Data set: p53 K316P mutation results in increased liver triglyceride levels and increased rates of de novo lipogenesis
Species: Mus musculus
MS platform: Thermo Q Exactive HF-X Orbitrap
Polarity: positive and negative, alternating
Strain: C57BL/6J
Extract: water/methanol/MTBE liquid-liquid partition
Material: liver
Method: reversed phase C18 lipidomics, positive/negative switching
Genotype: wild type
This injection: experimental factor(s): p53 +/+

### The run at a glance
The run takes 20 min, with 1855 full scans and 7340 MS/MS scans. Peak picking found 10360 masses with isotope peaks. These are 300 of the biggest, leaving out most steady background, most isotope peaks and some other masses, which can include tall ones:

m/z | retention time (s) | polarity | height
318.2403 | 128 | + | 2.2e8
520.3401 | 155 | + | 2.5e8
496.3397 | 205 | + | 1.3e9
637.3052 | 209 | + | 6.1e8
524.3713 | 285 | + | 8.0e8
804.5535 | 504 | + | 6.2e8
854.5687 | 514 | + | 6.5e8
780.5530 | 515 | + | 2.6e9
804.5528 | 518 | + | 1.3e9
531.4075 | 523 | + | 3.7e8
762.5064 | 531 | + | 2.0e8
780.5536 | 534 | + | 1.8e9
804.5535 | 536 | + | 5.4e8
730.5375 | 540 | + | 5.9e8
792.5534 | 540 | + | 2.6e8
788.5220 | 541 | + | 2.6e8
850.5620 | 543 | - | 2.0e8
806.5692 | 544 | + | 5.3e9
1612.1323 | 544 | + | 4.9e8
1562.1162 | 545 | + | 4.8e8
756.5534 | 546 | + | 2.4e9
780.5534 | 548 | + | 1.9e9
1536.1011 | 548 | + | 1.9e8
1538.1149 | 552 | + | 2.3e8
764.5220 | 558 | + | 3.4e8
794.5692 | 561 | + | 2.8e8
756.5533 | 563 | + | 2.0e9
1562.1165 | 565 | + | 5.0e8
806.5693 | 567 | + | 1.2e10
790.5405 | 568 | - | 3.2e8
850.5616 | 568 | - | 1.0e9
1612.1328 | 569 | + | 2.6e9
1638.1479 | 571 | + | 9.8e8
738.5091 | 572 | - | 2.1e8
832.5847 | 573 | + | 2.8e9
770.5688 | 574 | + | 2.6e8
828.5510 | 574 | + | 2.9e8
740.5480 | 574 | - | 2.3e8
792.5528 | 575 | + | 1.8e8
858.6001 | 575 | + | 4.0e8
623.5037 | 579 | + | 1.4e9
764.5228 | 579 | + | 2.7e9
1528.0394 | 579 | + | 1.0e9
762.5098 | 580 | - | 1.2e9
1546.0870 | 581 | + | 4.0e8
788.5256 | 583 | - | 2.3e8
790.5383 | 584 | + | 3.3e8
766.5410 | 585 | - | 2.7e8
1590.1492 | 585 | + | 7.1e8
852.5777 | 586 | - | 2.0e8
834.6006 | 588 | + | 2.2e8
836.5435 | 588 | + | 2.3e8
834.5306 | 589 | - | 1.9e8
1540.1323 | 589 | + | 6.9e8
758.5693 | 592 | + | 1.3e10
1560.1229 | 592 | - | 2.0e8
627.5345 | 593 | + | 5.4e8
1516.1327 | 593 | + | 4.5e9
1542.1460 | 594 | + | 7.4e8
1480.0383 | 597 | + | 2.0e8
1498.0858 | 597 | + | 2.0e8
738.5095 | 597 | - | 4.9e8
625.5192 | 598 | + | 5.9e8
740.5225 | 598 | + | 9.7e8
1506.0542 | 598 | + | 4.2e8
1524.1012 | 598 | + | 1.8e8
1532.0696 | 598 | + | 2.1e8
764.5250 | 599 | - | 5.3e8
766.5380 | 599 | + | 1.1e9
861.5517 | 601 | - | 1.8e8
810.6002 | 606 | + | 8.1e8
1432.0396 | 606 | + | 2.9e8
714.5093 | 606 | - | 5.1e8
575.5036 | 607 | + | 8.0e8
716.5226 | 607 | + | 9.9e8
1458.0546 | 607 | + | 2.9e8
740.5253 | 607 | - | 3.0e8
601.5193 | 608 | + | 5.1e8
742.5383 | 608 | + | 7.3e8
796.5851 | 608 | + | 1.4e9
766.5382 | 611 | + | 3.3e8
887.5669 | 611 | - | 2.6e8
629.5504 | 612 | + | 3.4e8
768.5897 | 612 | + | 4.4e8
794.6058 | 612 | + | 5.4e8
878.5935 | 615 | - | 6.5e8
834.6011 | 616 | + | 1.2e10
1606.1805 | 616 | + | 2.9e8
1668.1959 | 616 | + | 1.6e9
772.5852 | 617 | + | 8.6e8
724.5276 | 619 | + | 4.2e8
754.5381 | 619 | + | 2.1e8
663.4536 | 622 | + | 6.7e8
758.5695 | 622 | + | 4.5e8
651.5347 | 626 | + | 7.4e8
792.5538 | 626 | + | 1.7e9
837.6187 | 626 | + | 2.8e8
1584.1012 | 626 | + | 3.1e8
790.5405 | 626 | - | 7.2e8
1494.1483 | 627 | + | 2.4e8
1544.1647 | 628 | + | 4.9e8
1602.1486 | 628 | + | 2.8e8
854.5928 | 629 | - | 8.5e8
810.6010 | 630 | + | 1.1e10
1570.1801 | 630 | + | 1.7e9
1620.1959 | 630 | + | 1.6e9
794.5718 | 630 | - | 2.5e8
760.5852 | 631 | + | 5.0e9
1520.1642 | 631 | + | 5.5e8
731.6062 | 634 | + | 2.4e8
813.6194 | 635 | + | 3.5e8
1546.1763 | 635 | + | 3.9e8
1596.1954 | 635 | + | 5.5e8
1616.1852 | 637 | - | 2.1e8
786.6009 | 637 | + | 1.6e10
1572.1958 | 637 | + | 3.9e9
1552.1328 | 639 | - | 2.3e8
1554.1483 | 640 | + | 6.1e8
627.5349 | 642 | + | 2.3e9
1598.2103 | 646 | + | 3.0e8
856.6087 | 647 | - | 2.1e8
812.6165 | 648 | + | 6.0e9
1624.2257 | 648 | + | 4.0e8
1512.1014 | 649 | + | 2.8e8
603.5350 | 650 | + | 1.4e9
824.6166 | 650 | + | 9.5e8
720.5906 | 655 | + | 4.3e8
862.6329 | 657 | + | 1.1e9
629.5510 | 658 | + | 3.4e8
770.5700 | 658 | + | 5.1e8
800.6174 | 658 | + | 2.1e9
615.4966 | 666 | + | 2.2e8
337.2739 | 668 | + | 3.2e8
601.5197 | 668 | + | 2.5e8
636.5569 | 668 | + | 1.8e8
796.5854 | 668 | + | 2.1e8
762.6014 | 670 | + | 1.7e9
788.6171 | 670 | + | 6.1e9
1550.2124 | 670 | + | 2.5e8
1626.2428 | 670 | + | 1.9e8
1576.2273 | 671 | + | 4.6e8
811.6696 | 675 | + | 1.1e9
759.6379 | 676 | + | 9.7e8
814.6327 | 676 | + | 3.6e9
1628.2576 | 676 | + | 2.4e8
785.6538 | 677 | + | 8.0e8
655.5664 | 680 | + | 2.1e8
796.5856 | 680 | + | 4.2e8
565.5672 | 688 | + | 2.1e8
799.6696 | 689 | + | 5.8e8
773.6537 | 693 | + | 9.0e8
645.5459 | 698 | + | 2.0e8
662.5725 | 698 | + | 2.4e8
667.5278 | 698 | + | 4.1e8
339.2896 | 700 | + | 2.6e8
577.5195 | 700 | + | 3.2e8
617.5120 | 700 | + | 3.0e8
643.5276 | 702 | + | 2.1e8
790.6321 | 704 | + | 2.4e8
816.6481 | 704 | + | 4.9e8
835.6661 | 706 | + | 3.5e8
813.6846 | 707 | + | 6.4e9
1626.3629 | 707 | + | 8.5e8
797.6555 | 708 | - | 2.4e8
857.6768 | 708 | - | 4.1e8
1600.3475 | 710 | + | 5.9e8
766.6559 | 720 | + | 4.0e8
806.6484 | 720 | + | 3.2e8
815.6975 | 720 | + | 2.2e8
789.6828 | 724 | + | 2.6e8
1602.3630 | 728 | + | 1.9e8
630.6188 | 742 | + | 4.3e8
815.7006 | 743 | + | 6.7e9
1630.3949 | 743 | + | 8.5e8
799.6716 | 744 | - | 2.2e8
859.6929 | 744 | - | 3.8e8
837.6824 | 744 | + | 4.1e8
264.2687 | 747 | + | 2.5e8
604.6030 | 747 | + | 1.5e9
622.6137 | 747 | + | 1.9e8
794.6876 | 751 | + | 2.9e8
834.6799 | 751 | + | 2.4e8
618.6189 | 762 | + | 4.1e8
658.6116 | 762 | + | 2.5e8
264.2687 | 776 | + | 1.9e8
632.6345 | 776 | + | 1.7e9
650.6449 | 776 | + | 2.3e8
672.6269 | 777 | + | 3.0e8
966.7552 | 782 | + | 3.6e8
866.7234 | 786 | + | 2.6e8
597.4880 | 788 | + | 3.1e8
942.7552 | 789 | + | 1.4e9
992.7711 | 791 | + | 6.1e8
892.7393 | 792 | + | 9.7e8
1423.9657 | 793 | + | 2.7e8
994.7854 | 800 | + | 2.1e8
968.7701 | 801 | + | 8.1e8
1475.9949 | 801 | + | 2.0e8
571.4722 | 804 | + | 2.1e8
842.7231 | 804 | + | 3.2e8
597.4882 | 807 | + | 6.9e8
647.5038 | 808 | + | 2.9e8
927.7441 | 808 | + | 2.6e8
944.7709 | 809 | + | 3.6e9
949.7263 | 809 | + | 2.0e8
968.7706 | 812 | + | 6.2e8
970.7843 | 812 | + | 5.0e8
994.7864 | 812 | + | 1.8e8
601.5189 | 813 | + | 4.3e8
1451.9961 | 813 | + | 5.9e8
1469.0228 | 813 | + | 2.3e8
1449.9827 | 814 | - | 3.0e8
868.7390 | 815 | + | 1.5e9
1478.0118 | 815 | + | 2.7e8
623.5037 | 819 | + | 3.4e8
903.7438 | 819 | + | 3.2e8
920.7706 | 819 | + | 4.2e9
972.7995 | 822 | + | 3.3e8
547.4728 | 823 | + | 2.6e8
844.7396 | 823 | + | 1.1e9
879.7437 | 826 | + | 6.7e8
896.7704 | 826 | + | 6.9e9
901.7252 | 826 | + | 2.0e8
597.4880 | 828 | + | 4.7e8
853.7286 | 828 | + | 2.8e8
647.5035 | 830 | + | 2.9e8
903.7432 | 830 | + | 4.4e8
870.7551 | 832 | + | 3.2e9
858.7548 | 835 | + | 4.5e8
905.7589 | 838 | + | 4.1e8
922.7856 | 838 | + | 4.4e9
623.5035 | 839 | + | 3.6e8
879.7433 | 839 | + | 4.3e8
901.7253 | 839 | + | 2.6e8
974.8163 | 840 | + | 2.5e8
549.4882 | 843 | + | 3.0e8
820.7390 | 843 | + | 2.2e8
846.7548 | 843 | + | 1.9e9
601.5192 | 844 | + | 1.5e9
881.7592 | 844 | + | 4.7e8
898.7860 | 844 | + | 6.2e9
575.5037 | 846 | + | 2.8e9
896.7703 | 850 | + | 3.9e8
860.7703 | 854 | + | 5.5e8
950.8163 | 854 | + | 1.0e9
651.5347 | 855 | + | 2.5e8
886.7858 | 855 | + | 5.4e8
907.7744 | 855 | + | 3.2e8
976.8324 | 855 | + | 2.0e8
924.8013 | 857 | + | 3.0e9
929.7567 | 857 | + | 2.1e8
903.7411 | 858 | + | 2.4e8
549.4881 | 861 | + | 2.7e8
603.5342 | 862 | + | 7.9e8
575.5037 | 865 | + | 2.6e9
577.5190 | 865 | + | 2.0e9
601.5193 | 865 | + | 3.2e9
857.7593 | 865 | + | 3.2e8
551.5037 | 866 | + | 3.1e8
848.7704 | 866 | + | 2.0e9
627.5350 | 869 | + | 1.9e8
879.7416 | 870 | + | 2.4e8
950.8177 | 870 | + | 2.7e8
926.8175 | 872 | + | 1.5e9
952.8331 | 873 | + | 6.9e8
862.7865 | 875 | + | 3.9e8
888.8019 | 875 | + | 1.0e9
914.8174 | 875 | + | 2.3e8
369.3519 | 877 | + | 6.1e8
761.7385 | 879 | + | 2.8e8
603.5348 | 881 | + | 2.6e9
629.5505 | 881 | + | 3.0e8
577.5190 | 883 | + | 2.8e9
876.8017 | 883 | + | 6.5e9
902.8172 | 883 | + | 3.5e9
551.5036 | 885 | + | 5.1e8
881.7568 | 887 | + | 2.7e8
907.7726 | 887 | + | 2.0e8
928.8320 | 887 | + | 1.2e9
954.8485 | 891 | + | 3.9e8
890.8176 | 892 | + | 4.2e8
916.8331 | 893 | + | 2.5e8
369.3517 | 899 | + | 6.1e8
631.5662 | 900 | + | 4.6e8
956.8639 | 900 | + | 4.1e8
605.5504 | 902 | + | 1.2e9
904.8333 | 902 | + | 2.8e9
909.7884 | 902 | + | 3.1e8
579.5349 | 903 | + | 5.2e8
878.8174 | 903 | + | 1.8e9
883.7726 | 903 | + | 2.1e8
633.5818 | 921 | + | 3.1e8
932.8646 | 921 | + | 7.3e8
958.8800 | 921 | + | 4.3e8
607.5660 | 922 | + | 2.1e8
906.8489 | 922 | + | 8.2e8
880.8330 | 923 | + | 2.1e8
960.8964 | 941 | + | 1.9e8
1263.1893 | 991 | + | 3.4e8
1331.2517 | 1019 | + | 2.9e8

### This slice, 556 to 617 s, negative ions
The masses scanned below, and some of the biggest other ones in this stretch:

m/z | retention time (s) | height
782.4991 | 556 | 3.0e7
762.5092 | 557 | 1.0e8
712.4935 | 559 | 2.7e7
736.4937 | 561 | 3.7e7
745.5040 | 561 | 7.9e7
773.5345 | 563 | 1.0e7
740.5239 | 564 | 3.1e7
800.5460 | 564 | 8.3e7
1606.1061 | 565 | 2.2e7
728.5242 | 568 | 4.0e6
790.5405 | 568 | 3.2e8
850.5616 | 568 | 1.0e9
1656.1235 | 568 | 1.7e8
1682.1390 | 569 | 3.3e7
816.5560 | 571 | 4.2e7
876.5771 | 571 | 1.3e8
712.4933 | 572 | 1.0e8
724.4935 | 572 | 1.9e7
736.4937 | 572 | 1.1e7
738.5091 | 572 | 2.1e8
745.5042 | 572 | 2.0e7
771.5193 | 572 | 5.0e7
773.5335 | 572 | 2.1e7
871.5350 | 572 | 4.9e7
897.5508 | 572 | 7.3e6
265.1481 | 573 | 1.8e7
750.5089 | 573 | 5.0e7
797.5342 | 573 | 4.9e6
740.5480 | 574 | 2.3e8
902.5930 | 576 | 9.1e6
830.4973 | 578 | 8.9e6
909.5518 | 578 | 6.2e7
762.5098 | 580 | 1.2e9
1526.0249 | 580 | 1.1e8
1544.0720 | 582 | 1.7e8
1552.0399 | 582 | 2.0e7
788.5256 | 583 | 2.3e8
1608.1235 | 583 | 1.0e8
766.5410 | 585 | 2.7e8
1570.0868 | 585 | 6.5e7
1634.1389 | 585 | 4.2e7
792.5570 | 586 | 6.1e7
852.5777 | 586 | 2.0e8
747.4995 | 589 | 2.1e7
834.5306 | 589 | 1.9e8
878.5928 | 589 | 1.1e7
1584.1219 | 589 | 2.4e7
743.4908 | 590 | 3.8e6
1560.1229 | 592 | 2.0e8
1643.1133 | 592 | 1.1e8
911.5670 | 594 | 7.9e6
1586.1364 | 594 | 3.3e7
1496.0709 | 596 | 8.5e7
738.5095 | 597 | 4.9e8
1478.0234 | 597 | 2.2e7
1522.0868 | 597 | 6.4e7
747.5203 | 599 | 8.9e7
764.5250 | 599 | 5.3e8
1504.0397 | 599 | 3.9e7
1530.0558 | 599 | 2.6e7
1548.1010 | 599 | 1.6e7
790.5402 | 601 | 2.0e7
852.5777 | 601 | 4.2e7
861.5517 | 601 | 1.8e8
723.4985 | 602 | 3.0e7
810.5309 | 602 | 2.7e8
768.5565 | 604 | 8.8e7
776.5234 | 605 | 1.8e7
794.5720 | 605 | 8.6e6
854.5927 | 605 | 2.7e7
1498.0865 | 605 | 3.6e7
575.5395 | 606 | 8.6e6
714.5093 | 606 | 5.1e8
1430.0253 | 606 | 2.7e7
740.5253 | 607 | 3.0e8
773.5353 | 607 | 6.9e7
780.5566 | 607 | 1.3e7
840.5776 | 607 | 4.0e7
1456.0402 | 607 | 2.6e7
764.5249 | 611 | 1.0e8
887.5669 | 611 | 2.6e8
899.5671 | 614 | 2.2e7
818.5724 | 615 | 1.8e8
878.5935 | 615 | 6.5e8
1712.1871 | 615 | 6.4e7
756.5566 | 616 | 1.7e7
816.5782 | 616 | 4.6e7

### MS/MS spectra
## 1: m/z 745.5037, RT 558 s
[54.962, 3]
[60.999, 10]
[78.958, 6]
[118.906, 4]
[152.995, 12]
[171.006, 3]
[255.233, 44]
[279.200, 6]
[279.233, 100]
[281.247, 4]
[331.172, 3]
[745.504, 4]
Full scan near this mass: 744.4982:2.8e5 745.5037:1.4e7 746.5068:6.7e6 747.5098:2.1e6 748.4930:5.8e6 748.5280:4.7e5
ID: Likely formula C40H75O10P ([M-H]-, ion C40H74O10P-). Estimated probability 0.97.
Peak formulas, by exact mass:
m/z 255.233 C16H31O2-
m/z 279.233 C18H31O2-
m/z 745.504 precursor

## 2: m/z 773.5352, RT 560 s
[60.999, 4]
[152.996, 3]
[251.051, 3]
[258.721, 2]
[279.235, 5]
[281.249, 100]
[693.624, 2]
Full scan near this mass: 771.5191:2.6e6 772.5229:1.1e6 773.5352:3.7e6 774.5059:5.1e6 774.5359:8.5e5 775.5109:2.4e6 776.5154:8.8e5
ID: Lipid: PG 18:1_18:1 (C42H79O10P, [M-H]-).
Peak formulas, by exact mass:
m/z 279.235 C18H31O2-
m/z 281.249 C18H33O2-

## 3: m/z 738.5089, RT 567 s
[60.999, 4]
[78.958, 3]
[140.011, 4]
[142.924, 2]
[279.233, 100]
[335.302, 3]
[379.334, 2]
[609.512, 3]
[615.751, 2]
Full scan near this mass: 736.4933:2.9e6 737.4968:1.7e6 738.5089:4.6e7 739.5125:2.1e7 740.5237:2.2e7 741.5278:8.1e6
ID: The fragments point to phosphatidylethanolamine: PE 18:2_18:2, C41H74NO8P, [M-H]-.
Peak formulas, by exact mass:
m/z 279.233 C18H31O2-

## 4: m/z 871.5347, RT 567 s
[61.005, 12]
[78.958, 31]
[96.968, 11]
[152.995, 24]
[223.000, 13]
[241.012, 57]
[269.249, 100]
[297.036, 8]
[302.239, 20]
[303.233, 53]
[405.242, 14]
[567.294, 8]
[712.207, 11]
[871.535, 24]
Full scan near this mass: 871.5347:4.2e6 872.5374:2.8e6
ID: phosphatidylinositol; PI 17:0_20:4; C46H81O13P; [M-H]-. Double-bond positions are not determined.
Peak formulas, by exact mass:
m/z 269.249 C17H33O2-
m/z 303.233 C20H31O2-
m/z 405.242 C20H38O6P-
m/z 567.294 C26H48O11P-
m/z 871.535 precursor

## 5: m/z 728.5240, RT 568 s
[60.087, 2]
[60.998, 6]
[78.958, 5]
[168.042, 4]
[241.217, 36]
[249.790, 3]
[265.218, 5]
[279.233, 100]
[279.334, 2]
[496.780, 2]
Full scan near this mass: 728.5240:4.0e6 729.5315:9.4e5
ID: Likely formula C40H76NO8P ([M-H]-, ion C40H75NO8P-). This scan alone may not settle the call. Estimated probability 0.92.
Peak formulas, by exact mass:
m/z 241.217 C15H29O2-
m/z 265.218 C17H29O2-
m/z 279.233 C18H31O2-
Possible structures for C40H76NO8P [M-H]- (probability):
0.16 PE-NMe2(15:0/18:2(9Z,12Z)), CCCCCC=CCC=CCCCCCCCC(=O)OC(COC(=O)CCCCCCCCCCCCCC)COP(=O)(O)OCCN(C)C
0.13 PE-NMe2(18:2(9Z,12Z)/15:0), CCCCCC=CCC=CCCCCCCCC(=O)OCC(COP(=O)(O)OCCN(C)C)OC(=O)CCCCCCCCCCCCCC
0.71 other

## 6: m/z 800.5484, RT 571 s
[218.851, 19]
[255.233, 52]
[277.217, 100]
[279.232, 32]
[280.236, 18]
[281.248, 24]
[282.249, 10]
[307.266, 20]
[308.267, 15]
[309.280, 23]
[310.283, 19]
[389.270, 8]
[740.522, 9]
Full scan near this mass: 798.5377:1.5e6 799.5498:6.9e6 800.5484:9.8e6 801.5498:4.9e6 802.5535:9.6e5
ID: Lipid: PC 16:0_18:3 (C42H78NO8P, [M+HCOO]-).
Peak formulas, by exact mass:
m/z 277.217 C18H29O2-
m/z 307.266 C20H35O2-
m/z 309.280 C20H37O2-
m/z 389.270 C24H37O4-

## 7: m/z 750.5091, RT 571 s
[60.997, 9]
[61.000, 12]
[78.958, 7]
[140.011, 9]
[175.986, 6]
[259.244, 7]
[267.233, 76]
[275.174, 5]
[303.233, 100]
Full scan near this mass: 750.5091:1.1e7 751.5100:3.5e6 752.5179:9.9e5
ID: Likely formula C42H74NO8P ([M-H]-, ion C42H73NO8P-). Estimated probability 0.97.
Peak formulas, by exact mass:
m/z 259.244 C19H31-
m/z 267.233 C17H31O2-
m/z 303.233 C20H31O2-

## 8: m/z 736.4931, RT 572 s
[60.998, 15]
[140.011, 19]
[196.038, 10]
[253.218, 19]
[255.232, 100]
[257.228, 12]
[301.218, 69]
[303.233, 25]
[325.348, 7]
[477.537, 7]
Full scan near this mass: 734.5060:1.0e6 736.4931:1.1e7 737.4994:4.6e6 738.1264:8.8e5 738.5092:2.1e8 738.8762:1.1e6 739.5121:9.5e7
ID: Level 3: PE 16:0_20:5 | C41H72NO8P | [M-H]-.
Peak formulas, by exact mass:
m/z 253.218 C16H29O2-
m/z 257.228 C19H29-
m/z 301.218 C20H29O2-
m/z 303.233 C20H31O2-
m/z 325.348 C22H45O-

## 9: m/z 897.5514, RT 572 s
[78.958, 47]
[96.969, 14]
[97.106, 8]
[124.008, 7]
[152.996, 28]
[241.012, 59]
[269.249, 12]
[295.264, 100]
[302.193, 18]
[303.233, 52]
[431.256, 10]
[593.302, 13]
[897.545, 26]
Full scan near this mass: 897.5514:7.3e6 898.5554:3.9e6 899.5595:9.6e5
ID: Level 3: PI 19:1_20:4 | C48H83O13P | [M-H]-. Chain lengths come from the fragments; sn-positions and double-bond positions are open.
Peak formulas, by exact mass:
m/z 152.996 C3H6O5P-
m/z 269.249 C17H33O2-
m/z 295.264 C19H35O2-
m/z 897.545 precursor

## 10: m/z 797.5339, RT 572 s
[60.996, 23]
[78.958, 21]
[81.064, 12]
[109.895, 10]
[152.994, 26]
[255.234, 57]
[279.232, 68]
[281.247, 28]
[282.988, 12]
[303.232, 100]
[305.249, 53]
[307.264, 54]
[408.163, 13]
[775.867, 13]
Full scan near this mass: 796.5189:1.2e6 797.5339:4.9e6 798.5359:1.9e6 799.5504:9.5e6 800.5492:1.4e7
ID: Ion formula probably C44H78O10P-. The call may need more than this one scan.

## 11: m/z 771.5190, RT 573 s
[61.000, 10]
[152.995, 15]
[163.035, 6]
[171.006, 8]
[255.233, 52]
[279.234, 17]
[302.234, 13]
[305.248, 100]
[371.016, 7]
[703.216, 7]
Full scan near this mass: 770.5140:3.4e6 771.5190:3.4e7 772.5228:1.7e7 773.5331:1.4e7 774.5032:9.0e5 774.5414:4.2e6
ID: phosphatidylglycerol (or its isomer BMP); PG 16:0_20:3; C42H77O10P; [M-H]-.
Peak formulas, by exact mass:
m/z 152.995 C3H6O5P-
m/z 171.006 C3H8O6P-
m/z 255.233 C16H31O2-
m/z 279.234 C18H31O2-

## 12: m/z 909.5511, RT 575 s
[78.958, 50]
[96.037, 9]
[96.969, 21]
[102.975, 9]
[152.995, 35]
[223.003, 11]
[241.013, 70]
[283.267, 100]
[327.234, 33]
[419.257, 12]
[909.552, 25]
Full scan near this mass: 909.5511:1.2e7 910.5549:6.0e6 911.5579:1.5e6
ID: [M-H]- of PI 18:0_22:6, C49H83O13P (rule-based lipid annotation).
Peak formulas, by exact mass:
m/z 152.995 C3H6O5P-
m/z 223.003 C6H8O7P-
m/z 241.013 C6H10O8P-
m/z 327.234 C22H31O2-
m/z 419.257 C21H40O6P-
m/z 909.552 precursor

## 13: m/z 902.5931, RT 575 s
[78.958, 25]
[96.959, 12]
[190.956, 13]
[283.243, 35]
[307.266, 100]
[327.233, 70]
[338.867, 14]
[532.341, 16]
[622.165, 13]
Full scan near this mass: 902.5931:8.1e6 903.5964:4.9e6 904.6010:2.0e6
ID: Likely formula C50H84NO8P ([M+HCOO]-, ion C51H85NO10P-). Estimated probability 0.92.
Peak formulas, by exact mass:
m/z 283.243 C21H31-
m/z 307.266 C20H35O2-
m/z 327.233 C15H36O5P-
m/z 532.341 C27H51NO7P-

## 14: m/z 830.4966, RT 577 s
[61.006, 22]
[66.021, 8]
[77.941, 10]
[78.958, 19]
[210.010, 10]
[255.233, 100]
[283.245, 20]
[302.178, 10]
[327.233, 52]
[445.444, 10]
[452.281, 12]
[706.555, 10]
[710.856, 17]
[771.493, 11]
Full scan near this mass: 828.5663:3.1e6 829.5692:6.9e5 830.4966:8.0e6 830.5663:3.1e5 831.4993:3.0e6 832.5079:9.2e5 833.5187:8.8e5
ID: Lipid PE 38:6 (C43H74NO8P, [M-H+HCOONa]-); chains and positions are not fixed. This ion alone may not settle the call. Estimated probability 0.91.
Peak formulas, by exact mass:
m/z 255.233 C16H31O2-
m/z 283.245 C21H31-
m/z 302.178 C18H24NO3-
m/z 327.233 C22H31O2-
m/z 445.444 C31H57O-

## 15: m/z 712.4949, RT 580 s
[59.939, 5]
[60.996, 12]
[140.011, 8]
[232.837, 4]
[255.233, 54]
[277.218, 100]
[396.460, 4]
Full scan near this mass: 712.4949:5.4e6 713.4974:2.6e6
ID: Level 3: PE 16:0_18:3 | C39H72NO8P | [M-H]-.
Peak formulas, by exact mass:
m/z 277.218 C18H29O2-
m/z 396.460 C27H58N-

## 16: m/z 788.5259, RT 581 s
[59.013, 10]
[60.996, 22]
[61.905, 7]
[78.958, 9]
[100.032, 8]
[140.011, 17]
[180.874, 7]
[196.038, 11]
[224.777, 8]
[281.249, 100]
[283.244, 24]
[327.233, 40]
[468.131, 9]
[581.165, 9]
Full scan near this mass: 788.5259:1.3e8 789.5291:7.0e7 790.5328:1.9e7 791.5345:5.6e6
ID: phosphatidylethanolamine; PE 18:1_22:6; C45H76NO8P; [M-H]-. Chain lengths come from the fragments; sn-positions and double-bond positions are open.
Peak formulas, by exact mass:
m/z 196.038 C5H11NO5P-
m/z 281.249 C18H33O2-
m/z 283.244 C21H31-

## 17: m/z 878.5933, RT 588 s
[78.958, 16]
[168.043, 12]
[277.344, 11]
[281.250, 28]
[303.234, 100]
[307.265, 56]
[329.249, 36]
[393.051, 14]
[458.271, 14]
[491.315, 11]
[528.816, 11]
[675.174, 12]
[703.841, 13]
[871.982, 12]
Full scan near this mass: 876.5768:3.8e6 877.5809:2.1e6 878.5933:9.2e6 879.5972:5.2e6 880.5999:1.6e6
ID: Likely formula C48H84NO8P ([M+HCOO]-, ion C49H85NO10P-). Estimated probability 0.94. Likely class: Glycerophospholipids.
Peak formulas, by exact mass:
m/z 168.043 C4H11NO4P-
m/z 281.250 C18H33O2-
m/z 303.234 C20H31O2-
m/z 307.265 C20H35O2-
m/z 329.249 C22H33O2-
m/z 458.271 C30H36NO3-
m/z 491.315 C25H48O7P-

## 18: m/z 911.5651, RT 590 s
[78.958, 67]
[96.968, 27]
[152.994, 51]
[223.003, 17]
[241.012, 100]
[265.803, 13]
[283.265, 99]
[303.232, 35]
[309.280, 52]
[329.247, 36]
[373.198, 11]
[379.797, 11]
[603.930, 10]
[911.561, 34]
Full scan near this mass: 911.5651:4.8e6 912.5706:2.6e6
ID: PI 20:1_20:4, C49H85O13P, [M-H]-; phosphatidylinositol by its class-specific fragments.
Peak formulas, by exact mass:
m/z 223.003 C6H8O7P-
m/z 283.265 C18H35O2-
m/z 309.280 C20H37O2-
m/z 373.198 C29H25-
m/z 911.561 precursor

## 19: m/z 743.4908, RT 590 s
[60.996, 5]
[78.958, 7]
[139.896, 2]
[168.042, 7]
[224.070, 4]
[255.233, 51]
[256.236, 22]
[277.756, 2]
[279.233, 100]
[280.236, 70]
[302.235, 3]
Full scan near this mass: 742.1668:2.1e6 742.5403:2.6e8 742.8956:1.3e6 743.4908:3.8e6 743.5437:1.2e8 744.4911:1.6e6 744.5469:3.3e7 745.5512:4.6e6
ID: Composition C40H72O10P-; not identified further. Estimated probability 0.97.
Peak formulas, by exact mass:
m/z 255.233 C16H31O2-
m/z 279.233 C18H31O2-

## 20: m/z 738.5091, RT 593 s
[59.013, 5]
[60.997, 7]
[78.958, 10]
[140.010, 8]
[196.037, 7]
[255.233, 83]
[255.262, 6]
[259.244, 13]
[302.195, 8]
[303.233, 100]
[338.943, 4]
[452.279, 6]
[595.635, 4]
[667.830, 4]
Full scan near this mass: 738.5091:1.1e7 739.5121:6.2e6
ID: [M-H]- of PE 16:0_20:4, C41H74NO8P; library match, given at the level the spectrum supports.
Peak formulas, by exact mass:
m/z 255.233 C16H31O2-
m/z 259.244 C19H31-
m/z 303.233 C20H31O2-
m/z 452.279 C21H43NO7P-

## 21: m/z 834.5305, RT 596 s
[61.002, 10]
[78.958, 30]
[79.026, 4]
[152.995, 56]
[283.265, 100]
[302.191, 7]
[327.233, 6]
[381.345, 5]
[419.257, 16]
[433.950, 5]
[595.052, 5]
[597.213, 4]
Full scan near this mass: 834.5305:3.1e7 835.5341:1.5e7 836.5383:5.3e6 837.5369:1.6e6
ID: Composition C46H77NO10P-; not identified further. This ion alone may not settle the call. Estimated probability 0.92.
Peak formulas, by exact mass:
m/z 283.265 C18H35O2-
m/z 327.233 C22H31O2-
m/z 419.257 C21H40O6P-

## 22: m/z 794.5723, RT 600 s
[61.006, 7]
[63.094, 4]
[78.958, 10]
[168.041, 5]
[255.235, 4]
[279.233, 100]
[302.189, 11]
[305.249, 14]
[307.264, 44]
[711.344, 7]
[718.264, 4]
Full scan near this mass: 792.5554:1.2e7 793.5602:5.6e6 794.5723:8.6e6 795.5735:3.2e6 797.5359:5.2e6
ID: Likely formula C45H82NO8P ([M-H]-, ion C45H81NO8P-). Estimated probability 0.93. Likely class: Glycerophospholipids. This scan alone may not settle the call.
Peak formulas, by exact mass:
m/z 255.235 C16H31O2-
m/z 279.233 C18H31O2-
m/z 302.189 C15H29NO3P-
m/z 305.249 C20H33O2-
Possible structures for C45H82NO8P [M-H]- (probability):
0.18 PE-NMe2(20:3(5Z,8Z,11Z)/18:1(11Z)), CCCCCCC=CCCCCCCCCCC(=O)OC(COC(=O)CCCC=CCC=CCC=CCCCCCCCC)COP(=O)(O)OCCN(C)C
0.15 PE-NMe2(18:1(11Z)/20:3(8Z,11Z,14Z)), CCCCCC=CCC=CCC=CCCCCCCC(=O)OC(COC(=O)CCCCCCCCCC=CCCCCCC)COP(=O)(O)OCCN(C)C
0.67 other

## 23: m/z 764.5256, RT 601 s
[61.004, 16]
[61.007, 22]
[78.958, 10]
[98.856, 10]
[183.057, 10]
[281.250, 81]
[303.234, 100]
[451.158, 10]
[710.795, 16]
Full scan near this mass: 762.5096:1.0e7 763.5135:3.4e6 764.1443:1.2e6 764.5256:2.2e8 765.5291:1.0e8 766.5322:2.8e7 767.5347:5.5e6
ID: Likely formula C43H76NO8P ([M-H]-, ion C43H75NO8P-). This scan alone may not settle the call. Estimated probability 0.92.
Peak formulas, by exact mass:
m/z 281.250 C18H33O2-
m/z 303.234 C20H31O2-

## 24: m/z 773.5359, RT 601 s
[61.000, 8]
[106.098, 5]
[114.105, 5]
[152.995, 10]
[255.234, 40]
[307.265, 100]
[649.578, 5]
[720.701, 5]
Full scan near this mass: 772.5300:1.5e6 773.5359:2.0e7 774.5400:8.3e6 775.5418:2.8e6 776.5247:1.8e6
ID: Likely formula C42H79O10P ([M-H]-, ion C42H78O10P-). Estimated probability 0.97.
Peak formulas, by exact mass:
m/z 255.234 C16H31O2-
m/z 307.265 C20H35O2-
m/z 649.578 C41H77O5- (CHO5P lost)

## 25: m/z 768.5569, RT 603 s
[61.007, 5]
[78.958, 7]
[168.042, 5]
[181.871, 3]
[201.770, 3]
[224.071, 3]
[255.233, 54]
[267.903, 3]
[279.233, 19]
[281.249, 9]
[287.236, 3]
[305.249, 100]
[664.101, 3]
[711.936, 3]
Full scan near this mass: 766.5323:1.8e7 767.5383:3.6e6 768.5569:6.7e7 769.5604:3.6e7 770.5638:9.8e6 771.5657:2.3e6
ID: Likely formula C43H80NO8P ([M-H]-, ion C43H79NO8P-). Estimated probability 0.96.
Peak formulas, by exact mass:
m/z 255.233 C16H31O2-
m/z 281.249 C18H33O2-
m/z 305.249 C20H33O2-
Possible structures for C43H80NO8P [M-H]- (probability):
0.28 PE-NMe2(16:0/20:3(5Z,8Z,11Z)), CCCCCCCCC=CCC=CCC=CCCCC(=O)OC(COC(=O)CCCCCCCCCCCCCCC)COP(=O)(O)OCCN(C)C
0.12 PE-NMe2(20:3(8Z,11Z,14Z)/16:0), CCCCCC=CCC=CCC=CCCCCCCC(=O)OCC(COP(=O)(O)OCCN(C)C)OC(=O)CCCCCCCCCCCCCCC
0.04 PE-NMe2(18:3(6Z,9Z,12Z)/18:0), CCCCCC=CCC=CCC=CCCCCC(=O)OCC(COP(=O)(O)OCCN(C)C)OC(=O)CCCCCCCCCCCCCCCCC
0.56 other

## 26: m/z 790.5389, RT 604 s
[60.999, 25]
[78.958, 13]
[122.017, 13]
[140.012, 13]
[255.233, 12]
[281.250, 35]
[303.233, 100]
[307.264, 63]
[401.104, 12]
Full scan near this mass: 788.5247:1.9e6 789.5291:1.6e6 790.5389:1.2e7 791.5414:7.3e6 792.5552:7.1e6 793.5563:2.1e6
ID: PE 20:2_20:4, C45H78NO8P, [M-H]-; phosphatidylethanolamine by its class-specific fragments.
Peak formulas, by exact mass:
m/z 140.012 C2H7NO4P-
m/z 255.233 C16H31O2-
m/z 281.250 C18H33O2-
m/z 303.233 C20H31O2-
m/z 307.264 C20H35O2-

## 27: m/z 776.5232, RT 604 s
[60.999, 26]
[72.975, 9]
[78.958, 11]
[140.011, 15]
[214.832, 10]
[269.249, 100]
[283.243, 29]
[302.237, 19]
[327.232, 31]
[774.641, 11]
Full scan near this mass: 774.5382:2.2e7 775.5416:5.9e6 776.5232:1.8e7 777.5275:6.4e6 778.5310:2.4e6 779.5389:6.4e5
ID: [M-H]- of PE 17:0_22:6, C44H76NO8P (rule-based lipid annotation). Chain lengths come from the fragments; sn-positions and double-bond positions are open.
Peak formulas, by exact mass:
m/z 140.011 C6H4O4-•
m/z 269.249 C17H33O2-
m/z 327.232 C15H36O5P-

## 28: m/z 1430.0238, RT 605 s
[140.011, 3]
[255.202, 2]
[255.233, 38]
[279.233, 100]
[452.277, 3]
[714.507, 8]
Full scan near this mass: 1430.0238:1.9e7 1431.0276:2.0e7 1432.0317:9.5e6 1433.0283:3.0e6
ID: A weak lead: PE 34:2, C39H74NO8P, [2M-H]-. This ion alone may not settle the call. Estimated probability 0.67.
Peak formulas, by exact mass:
m/z 255.233 C16H31O2-
m/z 279.233 C18H31O2-

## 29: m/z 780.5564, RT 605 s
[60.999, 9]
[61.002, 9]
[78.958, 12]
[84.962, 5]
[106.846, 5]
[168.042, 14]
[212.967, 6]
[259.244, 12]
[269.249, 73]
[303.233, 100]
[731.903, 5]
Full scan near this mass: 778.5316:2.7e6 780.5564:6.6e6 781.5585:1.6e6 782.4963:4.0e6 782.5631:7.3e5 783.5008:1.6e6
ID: Composition C44H79NO8P-; not identified further. This ion alone may not settle the call. Estimated probability 0.97.
Peak formulas, by exact mass:
m/z 259.244 C19H31-
m/z 269.249 C17H33O2-
m/z 303.233 C20H31O2-

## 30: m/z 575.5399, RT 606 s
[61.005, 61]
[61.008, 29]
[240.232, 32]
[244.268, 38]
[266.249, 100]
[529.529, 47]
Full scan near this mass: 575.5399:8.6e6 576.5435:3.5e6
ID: Reads as inorganic or metal-containing ion. This scan alone may not settle the call. Estimated probability 0.78.

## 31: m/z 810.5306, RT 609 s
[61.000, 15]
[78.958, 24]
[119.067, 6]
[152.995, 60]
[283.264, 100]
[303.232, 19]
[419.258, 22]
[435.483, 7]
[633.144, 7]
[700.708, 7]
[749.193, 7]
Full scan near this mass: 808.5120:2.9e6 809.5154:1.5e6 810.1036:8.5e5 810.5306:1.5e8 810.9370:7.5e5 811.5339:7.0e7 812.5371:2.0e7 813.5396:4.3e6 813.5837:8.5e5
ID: Composition C44H77NO10P-; not identified further. Estimated probability 0.96.
Peak formulas, by exact mass:
m/z 283.264 C18H35O2-
m/z 419.258 C21H40O6P-

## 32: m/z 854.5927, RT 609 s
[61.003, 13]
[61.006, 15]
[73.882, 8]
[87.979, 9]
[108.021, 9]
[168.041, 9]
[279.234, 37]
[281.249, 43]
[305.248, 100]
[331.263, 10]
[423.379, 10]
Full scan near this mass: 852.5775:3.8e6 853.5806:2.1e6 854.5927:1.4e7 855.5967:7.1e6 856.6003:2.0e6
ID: Composition C47H85NO10P-; not identified further.

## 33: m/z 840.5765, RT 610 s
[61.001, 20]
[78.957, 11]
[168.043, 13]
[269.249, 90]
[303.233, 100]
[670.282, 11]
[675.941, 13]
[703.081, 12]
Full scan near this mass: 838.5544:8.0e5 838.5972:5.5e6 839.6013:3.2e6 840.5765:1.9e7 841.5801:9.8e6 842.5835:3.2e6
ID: Elutes with scan 22, and the two masses fit one molecule, C45H82NO8P, as [M-H]- there and [M+HCOO]- here. The ion is then C46H83NO10P-.
Peak formulas, by exact mass:
m/z 168.043 C4H11NO4P-
m/z 269.249 C17H33O2-
m/z 303.233 C20H31O2-

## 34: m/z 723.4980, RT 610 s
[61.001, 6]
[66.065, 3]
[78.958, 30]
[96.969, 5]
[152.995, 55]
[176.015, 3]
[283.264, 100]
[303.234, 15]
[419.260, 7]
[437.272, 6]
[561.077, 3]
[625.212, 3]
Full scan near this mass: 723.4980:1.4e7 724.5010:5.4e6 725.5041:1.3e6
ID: PA 18:0_20:4, C41H73O8P, [M-H]-; phosphatidic acid by its class-specific fragments.
Peak formulas, by exact mass:
m/z 283.264 C18H35O2-
m/z 303.234 C20H31O2-
m/z 419.260 C21H40O6P-

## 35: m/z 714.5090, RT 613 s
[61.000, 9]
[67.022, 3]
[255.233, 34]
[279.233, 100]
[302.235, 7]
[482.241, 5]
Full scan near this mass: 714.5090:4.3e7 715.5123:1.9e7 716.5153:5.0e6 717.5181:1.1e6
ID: Appears at about the same time as scan 28, and the two masses fit one molecule, C39H74NO8P, as [2M-H]- there and [M-H]- here. That would make the ion C39H73NO8P-.

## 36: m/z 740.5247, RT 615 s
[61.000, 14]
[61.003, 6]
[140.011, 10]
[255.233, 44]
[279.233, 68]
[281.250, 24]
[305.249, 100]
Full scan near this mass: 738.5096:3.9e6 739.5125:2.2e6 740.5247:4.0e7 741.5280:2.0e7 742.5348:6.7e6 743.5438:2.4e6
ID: Likely formula C41H76NO8P ([M-H]-, ion C41H75NO8P-). Estimated probability 0.99.
Peak formulas, by exact mass:
m/z 279.233 C18H31O2-
m/z 281.250 C18H33O2-
m/z 305.249 C20H33O2-

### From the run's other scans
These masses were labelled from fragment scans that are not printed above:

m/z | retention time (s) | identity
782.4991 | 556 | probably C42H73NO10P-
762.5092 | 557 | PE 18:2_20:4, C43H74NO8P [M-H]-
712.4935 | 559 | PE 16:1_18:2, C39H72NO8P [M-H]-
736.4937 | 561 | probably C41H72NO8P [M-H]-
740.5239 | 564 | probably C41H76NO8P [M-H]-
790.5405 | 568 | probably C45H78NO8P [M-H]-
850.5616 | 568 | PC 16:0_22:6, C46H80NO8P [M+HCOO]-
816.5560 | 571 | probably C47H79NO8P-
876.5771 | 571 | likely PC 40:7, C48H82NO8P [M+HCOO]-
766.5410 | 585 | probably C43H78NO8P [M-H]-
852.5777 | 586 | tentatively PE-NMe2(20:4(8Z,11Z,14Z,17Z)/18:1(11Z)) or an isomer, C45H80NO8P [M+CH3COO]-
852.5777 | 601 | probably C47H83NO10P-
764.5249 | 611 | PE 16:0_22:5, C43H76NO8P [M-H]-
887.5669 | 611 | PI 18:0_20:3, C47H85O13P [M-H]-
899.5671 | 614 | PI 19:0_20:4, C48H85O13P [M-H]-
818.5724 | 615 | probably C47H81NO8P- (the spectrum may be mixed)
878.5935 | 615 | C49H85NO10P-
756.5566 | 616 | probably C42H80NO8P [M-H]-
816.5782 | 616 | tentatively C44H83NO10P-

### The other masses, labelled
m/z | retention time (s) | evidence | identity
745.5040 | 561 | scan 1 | probably C40H75O10P [M-H]-
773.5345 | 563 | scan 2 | PG 18:1_18:1 or its isomer BMP, C42H79O10P [M-H]-
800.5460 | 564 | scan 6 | PC 16:0_18:3, C42H78NO8P [M+HCOO]-
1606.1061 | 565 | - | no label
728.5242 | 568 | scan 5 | probably C40H76NO8P [M-H]-
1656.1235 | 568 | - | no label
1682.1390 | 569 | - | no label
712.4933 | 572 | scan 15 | PE 16:0_18:3, C39H72NO8P [M-H]-
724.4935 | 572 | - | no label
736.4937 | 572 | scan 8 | PE 16:0_20:5, C41H72NO8P [M-H]-
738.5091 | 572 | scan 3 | PE 18:2_18:2, C41H74NO8P [M-H]-
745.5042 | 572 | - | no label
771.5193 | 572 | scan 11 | PG 16:0_20:3 or its isomer BMP, C42H77O10P [M-H]-
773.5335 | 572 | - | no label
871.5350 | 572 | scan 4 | PI 17:0_20:4, C46H81O13P [M-H]-
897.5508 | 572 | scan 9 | PI 19:1_20:4, C48H83O13P [M-H]-
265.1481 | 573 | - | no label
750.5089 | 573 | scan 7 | probably C42H74NO8P [M-H]-
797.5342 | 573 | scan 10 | tentatively C44H78O10P-
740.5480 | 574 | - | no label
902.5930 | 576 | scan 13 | probably C50H84NO8P [M+HCOO]-
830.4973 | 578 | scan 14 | likely PE 38:6, C43H74NO8P [M-H+HCOONa]-
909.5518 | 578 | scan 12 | PI 18:0_22:6, C49H83O13P [M-H]-
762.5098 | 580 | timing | probably [M-H]- of the molecule that gives 830.4973 (likely PE 38:6)
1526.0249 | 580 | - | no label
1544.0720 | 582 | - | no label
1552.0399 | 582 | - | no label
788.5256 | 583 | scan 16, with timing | PE 18:1_22:6, C45H76NO8P [M-H]-, though it may just be [M+Na-2H]- of the molecule that gives 766.5410 (C43H78NO8P)
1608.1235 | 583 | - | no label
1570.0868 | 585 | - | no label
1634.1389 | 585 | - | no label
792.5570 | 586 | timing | probably [M-H]- of the molecule that gives 852.5777 (tentatively PE-NMe2(20:4(8Z,11Z,14Z,17Z)/18:1(11Z)) or an isomer)
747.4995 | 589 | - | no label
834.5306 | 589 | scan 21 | probably C46H77NO10P-
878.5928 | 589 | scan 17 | probably C48H84NO8P [M+HCOO]-
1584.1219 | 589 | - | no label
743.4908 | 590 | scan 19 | C40H72O10P-
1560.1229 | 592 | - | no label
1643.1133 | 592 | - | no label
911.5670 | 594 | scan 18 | PI 20:1_20:4, C49H85O13P [M-H]-
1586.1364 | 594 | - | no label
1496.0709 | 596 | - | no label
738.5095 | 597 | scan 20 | putatively PE 16:0_20:4, C41H74NO8P [M-H]-
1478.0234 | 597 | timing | probably [2M-H]- of the molecule that gives 738.5095 (putatively PE 16:0_20:4)
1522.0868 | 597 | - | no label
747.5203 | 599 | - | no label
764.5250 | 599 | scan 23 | probably C43H76NO8P [M-H]-
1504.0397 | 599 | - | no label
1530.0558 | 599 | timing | probably [2M-H]- of the molecule that gives 764.5250 (C43H76NO8P)
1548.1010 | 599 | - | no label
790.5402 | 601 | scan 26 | PE 20:2_20:4, C45H78NO8P [M-H]-
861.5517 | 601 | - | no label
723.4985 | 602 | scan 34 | PA 18:0_20:4, C41H73O8P [M-H]-
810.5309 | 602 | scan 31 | C44H77NO10P-
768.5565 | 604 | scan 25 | probably C43H80NO8P [M-H]-
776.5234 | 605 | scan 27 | PE 17:0_22:6, C44H76NO8P [M-H]-
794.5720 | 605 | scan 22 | probably C45H82NO8P [M-H]-
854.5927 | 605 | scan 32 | probably C47H85NO10P-
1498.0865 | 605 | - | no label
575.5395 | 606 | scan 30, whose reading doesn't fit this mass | no label
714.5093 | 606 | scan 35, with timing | probably [M-H]- of the molecule that gives 1430.0253 (tentatively PE 34:2)
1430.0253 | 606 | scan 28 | tentatively PE 34:2, C39H74NO8P [2M-H]-
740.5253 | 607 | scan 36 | probably C41H76NO8P [M-H]-
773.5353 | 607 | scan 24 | probably C42H79O10P [M-H]-
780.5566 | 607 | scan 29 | probably C44H79NO8P-
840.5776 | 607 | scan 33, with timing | probably [M+HCOO]- of the molecule that gives 794.5720 (C45H82NO8P)
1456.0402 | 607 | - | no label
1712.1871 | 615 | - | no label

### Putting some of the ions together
- At 578 s, 2 masses probably come from one molecule, likely PE 38:6 (C43H74NO8P): 830.4973 [M-H+HCOONa]- and 762.5098 [M-H]-.
- At 586 s, 2 masses probably come from one molecule, tentatively PE-NMe2(20:4(8Z,11Z,14Z,17Z)/18:1(11Z)) or an isomer (C45H80NO8P): 852.5777 [M+CH3COO]- and 792.5570 [M-H]-.
- At 597 s, 2 masses probably come from one molecule, putatively PE 16:0_20:4 (C41H74NO8P): 738.5095 [M-H]- and 1478.0234 [2M-H]-.
- At 599 s, 2 masses probably come from one molecule, C43H76NO8P: 764.5250 [M-H]- and 1530.0558 [2M-H]-.
- At 605 s, 2 masses probably come from one molecule, C45H82NO8P: 794.5720 [M-H]- and 840.5776 [M+HCOO]-.
- At 606 s, 2 masses probably come from one molecule, tentatively PE 34:2 (C39H74NO8P): 1430.0253 [2M-H]- and 714.5093 [M-H]-.